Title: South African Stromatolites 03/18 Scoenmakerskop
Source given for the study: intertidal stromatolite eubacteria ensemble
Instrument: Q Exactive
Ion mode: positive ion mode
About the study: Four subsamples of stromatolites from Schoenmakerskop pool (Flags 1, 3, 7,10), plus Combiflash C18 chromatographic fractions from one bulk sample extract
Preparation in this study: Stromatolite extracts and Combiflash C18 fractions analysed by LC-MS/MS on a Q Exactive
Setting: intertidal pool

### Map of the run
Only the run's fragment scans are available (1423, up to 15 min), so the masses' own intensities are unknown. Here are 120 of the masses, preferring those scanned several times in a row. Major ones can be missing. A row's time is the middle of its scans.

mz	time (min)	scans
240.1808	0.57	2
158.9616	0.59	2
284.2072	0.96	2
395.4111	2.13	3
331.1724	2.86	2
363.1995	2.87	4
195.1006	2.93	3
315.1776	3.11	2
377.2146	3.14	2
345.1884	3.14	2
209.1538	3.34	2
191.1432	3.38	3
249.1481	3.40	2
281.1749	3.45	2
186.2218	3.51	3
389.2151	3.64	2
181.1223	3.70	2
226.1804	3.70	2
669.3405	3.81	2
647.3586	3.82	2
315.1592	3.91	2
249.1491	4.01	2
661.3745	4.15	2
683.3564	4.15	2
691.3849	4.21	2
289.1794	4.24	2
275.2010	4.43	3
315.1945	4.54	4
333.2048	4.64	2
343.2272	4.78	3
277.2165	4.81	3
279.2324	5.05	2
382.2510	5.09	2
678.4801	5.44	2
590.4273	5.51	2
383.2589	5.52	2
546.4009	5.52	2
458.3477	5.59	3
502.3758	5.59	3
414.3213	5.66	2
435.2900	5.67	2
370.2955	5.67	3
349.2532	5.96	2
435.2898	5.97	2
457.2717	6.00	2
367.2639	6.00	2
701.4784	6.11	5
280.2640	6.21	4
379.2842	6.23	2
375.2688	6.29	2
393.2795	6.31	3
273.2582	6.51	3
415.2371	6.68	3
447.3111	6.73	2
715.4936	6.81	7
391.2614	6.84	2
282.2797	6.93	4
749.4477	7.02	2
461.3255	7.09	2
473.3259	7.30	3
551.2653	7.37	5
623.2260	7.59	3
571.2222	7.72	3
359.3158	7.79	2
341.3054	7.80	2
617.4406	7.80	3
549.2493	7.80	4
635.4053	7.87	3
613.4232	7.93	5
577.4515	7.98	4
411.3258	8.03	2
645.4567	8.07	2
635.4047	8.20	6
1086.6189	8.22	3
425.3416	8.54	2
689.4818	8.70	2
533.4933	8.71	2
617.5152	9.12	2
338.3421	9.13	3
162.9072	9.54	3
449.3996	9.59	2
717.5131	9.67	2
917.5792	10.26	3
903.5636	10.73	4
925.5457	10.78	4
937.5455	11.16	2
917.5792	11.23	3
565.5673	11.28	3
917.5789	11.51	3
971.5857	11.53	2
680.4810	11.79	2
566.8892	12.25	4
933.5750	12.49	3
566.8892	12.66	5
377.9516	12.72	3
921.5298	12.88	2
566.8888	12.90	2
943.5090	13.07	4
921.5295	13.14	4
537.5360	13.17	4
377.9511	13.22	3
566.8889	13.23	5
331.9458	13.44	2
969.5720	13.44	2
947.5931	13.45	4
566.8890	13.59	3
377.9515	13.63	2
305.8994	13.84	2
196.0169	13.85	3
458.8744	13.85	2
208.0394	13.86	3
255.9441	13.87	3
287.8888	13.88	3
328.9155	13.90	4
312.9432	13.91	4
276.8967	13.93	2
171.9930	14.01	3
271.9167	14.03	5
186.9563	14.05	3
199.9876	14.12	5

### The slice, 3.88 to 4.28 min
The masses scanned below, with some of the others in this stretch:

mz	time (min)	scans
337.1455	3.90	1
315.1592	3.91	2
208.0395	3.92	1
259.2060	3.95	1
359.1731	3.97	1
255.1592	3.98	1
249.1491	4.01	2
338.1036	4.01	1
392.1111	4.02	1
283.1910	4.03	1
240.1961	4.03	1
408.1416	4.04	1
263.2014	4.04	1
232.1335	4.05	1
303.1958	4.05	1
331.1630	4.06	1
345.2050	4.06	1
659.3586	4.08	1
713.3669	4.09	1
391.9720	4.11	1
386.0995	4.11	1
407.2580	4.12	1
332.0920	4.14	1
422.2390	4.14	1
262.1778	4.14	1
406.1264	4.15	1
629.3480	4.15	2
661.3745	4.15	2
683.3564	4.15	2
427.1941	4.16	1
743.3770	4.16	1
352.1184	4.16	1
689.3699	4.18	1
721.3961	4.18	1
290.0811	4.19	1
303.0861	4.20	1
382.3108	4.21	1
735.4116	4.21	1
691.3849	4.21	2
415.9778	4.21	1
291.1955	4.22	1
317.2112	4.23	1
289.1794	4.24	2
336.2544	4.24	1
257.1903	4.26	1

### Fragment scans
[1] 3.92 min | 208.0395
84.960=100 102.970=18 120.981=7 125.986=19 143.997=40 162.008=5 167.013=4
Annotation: Likely calcium adduct ion: CaC7H10N3O2+.

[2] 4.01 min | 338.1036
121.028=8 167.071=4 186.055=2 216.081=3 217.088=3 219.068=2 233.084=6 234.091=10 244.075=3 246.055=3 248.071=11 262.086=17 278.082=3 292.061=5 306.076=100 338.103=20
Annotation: Likely formula C19H15NO5 ([M+H]+, ion C19H16NO5+).
Fragment ions: 338.103 C19H16NO5+ precursor | 306.076 C18H12NO4+ (loss of CH4O) | 292.061 C17H10NO4+ (loss of C2H6O) | 262.086 C17H12NO2+ (loss of C2H4O3) | 248.071 C16H10NO2+ (loss of C3H6O3) | 234.091 C16H12NO+ | 121.028 C7H5O2+

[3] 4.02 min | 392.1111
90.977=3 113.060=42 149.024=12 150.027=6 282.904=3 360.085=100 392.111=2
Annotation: Neutral losses: CH4O to 360.085. Small ions: 113.060 C6H9O2+. Tentative formulas, best first: C20H19NNaO6+, score 0.26.

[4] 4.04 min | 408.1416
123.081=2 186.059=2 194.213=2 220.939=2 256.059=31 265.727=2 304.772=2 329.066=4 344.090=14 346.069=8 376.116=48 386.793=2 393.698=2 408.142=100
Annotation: Best ion formula, uncertain: C19H26N3O3S2+.
Fragment ions: 408.142 C19H26N3O3S2+ precursor | 376.116 C18H22N3O2S2+ (loss of CH4O) | 346.069 C16H16N3O2S2+ | 344.090 C17H18N3OS2+ | 329.066 C18H17O2S2+ | 256.059 C10H14N3OS2+
Chance of each structure for C19H25N3O3S2 [M+H]+: COCCn1cnc2ccc(NC(=O)CCCCC3CCSS3)cc2c1=O, p=22% | COC1(C(C)C)CCN(c2ccc3c(c2)CN(c2nccs2)S3(=O)=O)CC1, p=3% | something else, p=75%

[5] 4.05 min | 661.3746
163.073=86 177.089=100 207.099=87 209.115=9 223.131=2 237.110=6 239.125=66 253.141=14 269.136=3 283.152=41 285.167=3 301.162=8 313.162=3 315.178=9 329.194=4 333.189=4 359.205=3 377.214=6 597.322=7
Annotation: No annotation.

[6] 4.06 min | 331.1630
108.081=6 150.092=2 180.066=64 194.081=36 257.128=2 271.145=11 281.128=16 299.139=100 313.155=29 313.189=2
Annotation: Best ion formula, uncertain: C16H24N2NaO4+.

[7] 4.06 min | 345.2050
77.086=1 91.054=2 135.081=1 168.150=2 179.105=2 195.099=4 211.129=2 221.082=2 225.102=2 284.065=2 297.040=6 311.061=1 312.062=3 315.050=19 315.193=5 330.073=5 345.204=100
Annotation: Best ion formula, uncertain: C19H30NaO4+. This ion alone may not settle the call.

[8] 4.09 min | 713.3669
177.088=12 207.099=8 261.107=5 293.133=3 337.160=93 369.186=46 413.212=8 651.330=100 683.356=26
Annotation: Neutral losses: CH2O to 683.356. Tentative formulas, best first: C41H54NaO9+, score 0.50.

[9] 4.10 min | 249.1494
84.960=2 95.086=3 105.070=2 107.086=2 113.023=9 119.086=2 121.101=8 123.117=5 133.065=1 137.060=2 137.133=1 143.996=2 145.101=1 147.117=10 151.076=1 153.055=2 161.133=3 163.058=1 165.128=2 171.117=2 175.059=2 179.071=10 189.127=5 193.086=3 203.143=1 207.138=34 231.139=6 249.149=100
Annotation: Composition C15H21O3+; not identified further.
Fragment ions: 249.149 C15H21O3+ precursor | 231.139 C15H19O2+ (loss of H2O) | 207.138 C13H19O2+ (loss of C2H2O) | 193.086 C11H13O3+ (loss of C4H8) | 189.127 C13H17O+ (loss of C2H4O2) | 179.071 C10H11O3+ (loss of C5H10) | 171.117 C13H15+ (loss of C2H6O3) | 165.128 C11H17O+ (loss of C4H4O2) | 161.133 C12H17+ (loss of C3H4O3) | 153.055 C8H9O3+ (loss of C7H12) | 147.117 C11H15+ | 145.101 C11H13+ | 137.133 C10H17+ | 137.060 C8H9O2+ | 133.065 C9H9O+ | 123.117 C9H15+ | 121.101 C9H13+ | 119.086 C9H11+ | 113.023 C5H5O3+ | 107.086 C8H11+ | 105.070 C8H9+ | 95.086 C7H11+

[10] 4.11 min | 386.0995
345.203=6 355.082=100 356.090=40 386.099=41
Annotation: Neutral losses: CH2O to 356.090. Tentative formulas, best first: C19H20N3O2S2+, score 0.66. If right, neutral C19H19N3O2S2, [M+H]+.

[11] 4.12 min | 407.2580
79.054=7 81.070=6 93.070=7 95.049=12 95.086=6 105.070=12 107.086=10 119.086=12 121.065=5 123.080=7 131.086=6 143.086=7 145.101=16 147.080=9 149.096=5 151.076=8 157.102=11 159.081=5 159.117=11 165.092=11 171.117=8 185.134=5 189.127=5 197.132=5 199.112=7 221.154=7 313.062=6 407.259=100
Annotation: Best ion formula, uncertain: C27H35O3+.
Fragment ions: 407.259 C27H35O3+ precursor | 221.154 C14H21O2+ | 199.112 C14H15O+ | 189.127 C13H17O+ | 171.117 C13H15+ | 165.092 C10H13O2+ | 159.117 C12H15+ | 159.081 C11H11O+ | 157.102 C12H13+ | 151.076 C9H11O2+ | 149.096 C10H13O+ | 147.080 C10H11O+ | 145.101 C11H13+ | 143.086 C11H11+ | 131.086 C10H11+ | 123.080 C8H11O+ | 121.065 C8H9O+ | 119.086 C9H11+ | 107.086 C8H11+ | 105.070 C8H9+ | 95.086 C7H11+ | 95.049 C6H7O+ | 93.070 C7H9+ | 81.070 C6H9+ | 79.054 C6H7+

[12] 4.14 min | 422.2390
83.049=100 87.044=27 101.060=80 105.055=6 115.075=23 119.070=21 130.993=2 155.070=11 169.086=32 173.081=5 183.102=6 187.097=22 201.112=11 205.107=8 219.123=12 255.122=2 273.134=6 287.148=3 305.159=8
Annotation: Likely formula C19H32O9 ([M+NH4]+, ion C19H36NO9+).
Fragment ions: 305.159 C14H25O7+ | 273.134 C13H21O6+ | 219.123 C10H19O5+ | 205.107 C9H17O5+ | 201.112 C10H17O4+ | 187.097 C9H15O4+ | 183.102 C10H15O3+ | 173.081 C8H13O4+ | 169.086 C9H13O3+ | 155.070 C8H11O3+ | 119.070 C5H11O3+ | 115.075 C6H11O2+ | 105.055 C4H9O3+ | 101.060 C5H9O2+ | 87.044 C4H7O2+ | 83.049 C5H7O+

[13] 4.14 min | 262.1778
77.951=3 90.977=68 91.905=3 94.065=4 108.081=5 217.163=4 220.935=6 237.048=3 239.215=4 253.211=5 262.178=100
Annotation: Composition C14H25NNaO2+; not identified further. This ion alone may not settle the call.

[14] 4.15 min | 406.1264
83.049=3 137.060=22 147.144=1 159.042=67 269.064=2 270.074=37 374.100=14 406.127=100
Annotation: Neutral losses: CH4O to 374.100. Tentative formulas, best first: C16H25NO9P+, score 0.45; C21H21NNaO6+, score 0.42.

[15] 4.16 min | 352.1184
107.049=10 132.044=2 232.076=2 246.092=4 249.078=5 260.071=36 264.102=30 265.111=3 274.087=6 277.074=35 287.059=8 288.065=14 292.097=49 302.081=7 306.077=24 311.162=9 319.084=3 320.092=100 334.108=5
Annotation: Composition C20H18NO5+; not identified further.
Fragment ions: 334.108 C20H16NO4+ (loss of H2O) | 320.092 C19H14NO4+ (loss of CH4O) | 306.077 C18H12NO4+ (loss of C2H6O) | 302.081 C19H12NO3+ | 292.097 C18H14NO3+ (loss of C2H4O2) | 288.065 C18H10NO3+ | 277.074 C17H11NO3+• | 274.087 C18H12NO2+ (loss of C2H6O3) | 264.102 C17H14NO2+ (loss of C3H4O3) | 260.071 C17H10NO2+ (loss of C3H8O3) | 246.092 C17H12NO+ | 107.049 C7H7O+

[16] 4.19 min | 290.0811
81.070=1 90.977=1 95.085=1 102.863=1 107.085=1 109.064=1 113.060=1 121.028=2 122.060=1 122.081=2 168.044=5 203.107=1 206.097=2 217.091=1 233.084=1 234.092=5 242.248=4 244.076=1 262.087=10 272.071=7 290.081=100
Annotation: Likely formula C18H11NO3 ([M+H]+, ion C18H12NO3+).
Fragment ions: 290.081 C18H12NO3+ precursor | 272.071 C18H10NO2+ (loss of H2O) | 262.087 C17H12NO2+ (loss of CO) | 244.076 C17H10NO+ (loss of CH2O2) | 234.092 C16H12NO+ (loss of C2O2) | 206.097 C15H12N+ (loss of C3O3) | 168.044 C11H6NO+ | 121.028 C7H5O2+

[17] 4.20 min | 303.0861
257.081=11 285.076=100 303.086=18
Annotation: Likely formula C16H14O6 ([M+H]+, ion C16H15O6+).
Fragment ions: 303.086 C16H15O6+ precursor | 285.076 C16H13O5+ (loss of H2O) | 257.081 C15H13O4+ (loss of CH2O2)

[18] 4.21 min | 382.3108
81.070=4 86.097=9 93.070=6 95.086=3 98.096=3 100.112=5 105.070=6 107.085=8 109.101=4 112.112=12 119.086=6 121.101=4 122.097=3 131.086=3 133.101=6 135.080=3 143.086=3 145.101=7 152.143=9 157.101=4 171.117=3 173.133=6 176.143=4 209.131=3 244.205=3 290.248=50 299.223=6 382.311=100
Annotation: Best ion formula, uncertain: C26H40NO+.
Fragment ions: 382.311 C26H40NO+ precursor | 290.248 C19H32NO+ (loss of C7H8) | 176.143 C12H18N+ | 173.133 C13H17+ | 171.117 C13H15+ | 157.101 C12H13+ | 152.143 C10H18N+ | 145.101 C11H13+ | 143.086 C11H11+ | 135.080 C9H11O+ | 133.101 C10H13+ | 131.086 C10H11+ | 122.097 C8H12N+ | 121.101 C9H13+ | 119.086 C9H11+ | 112.112 C7H14N+ | 109.101 C8H13+ | 107.085 C8H11+ | 105.070 C8H9+ | 100.112 C6H14N+ | 98.096 C6H12N+ | 95.086 C7H11+ | 93.070 C7H9+ | 86.097 C5H12N+ | 81.070 C6H9+

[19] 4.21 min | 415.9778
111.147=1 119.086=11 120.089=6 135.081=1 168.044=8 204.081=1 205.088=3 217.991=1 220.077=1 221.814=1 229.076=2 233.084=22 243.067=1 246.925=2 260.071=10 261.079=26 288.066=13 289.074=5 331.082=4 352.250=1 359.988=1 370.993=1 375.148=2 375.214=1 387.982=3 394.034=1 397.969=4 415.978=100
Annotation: Small ions: 135.081 C9H11O+, 119.086 C9H11+.

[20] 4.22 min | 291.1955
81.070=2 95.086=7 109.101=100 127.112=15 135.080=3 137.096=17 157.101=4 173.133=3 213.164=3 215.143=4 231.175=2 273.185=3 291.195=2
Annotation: Composition C18H27O3+; not identified further.
Fragment ions: 291.195 C18H27O3+ precursor | 157.101 C12H13+ | 137.096 C9H13O+ | 127.112 C8H15O+ | 109.101 C8H13+ | 95.086 C7H11+

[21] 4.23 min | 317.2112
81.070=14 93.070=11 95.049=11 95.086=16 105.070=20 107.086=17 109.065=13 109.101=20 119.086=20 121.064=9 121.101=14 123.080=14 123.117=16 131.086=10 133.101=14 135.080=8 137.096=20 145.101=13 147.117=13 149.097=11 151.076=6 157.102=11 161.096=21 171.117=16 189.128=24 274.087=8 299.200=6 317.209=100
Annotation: C20H28O3, [M+H]+: 7-ethenyl-1,4a,7-trimethyl-6-oxo-2,3,4,8,8a,9,10,10a-octahydrophenanthrene-1-carboxylic acid or an isomer (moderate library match). OC(=O)C1(C)CCCC2(C)C3=CC(=O)C(C)(C=C)CC3CCC12 The isomer C=CC1(C)CC2=C(CC1=O)C1(C)CCCC(C)(C(=O)O)C1CC2 fits about as well.
Fragment ions: 317.209 C20H29O3+ precursor | 189.128 C13H17O+ | 171.117 C13H15+ | 161.096 C11H13O+ | 157.102 C12H13+ | 149.097 C10H13O+ | 147.117 C11H15+ | 145.101 C11H13+ | 137.096 C9H13O+ | 135.080 C9H11O+ | 133.101 C10H13+ | 131.086 C10H11+ | 123.117 C9H15+ | 123.080 C8H11O+ | 121.101 C9H13+ | 121.064 C8H9O+ | 119.086 C9H11+ | 109.101 C8H13+ | 107.086 C8H11+ | 105.070 C8H9+ | 95.086 C7H11+ | 93.070 C7H9+ | 81.070 C6H9+

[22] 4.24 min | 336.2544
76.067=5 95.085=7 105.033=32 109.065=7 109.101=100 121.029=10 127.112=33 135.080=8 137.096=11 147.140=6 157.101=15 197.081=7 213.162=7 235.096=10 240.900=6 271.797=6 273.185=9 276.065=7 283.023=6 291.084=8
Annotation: Likely formula C20H30O3 ([M+NH4]+, ion C20H34NO3+).
Fragment ions: 273.185 C18H25O2+ | 157.101 C12H13+ | 137.096 C9H13O+ | 135.080 C9H11O+ | 127.112 C8H15O+ | 121.029 C7H5O2+ | 109.101 C8H13+ | 109.065 C7H9O+ | 105.033 C7H5O+ | 95.085 C7H11+

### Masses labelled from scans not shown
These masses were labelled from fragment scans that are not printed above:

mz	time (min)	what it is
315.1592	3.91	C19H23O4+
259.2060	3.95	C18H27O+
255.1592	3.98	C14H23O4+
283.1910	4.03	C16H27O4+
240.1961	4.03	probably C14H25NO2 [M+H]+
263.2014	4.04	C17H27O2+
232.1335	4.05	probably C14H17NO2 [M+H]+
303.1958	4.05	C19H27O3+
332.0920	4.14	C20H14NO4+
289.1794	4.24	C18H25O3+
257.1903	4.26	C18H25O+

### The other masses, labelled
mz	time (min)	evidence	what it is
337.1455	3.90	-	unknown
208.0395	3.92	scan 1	probably a calcium adduct ion
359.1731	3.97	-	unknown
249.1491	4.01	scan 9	C15H21O3+
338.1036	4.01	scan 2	probably C19H15NO5 [M+H]+
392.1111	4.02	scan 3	unknown
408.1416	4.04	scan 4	tentatively C19H26N3O3S2+
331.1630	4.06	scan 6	tentatively C16H24N2NaO4+
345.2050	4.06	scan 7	tentatively C19H30NaO4+
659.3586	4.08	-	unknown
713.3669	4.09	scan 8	unknown
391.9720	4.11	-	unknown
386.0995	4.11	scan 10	unknown
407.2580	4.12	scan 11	tentatively C27H35O3+
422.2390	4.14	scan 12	probably C19H32O9 [M+NH4]+
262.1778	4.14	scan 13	probably C14H25NNaO2+
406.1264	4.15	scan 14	unknown
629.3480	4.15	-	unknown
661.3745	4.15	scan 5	unknown
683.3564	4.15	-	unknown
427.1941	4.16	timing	probably [M+Na]+ of the molecule that gives 422.2390 (C19H32O9)
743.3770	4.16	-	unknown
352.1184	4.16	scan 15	C20H18NO5+
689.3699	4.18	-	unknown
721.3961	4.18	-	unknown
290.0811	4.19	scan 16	probably C18H11NO3 [M+H]+
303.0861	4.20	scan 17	probably C16H14O6 [M+H]+
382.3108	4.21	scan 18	tentatively C26H40NO+
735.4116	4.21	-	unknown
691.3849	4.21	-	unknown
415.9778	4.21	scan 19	unknown
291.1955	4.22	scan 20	C18H27O3+
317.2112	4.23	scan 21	tentatively 7-ethenyl-1,4a,7-trimethyl-6-oxo-2,3,4,8,8a,9,10,10a-octahydrophenanthrene-1-carboxylic acid or an isomer, C20H28O3 [M+H]+
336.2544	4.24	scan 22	probably C20H30O3 [M+NH4]+

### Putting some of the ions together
- At 4.14 min, 2 masses probably come from one molecule, C19H32O9: 422.2390 [M+NH4]+ and 427.1941 [M+Na]+.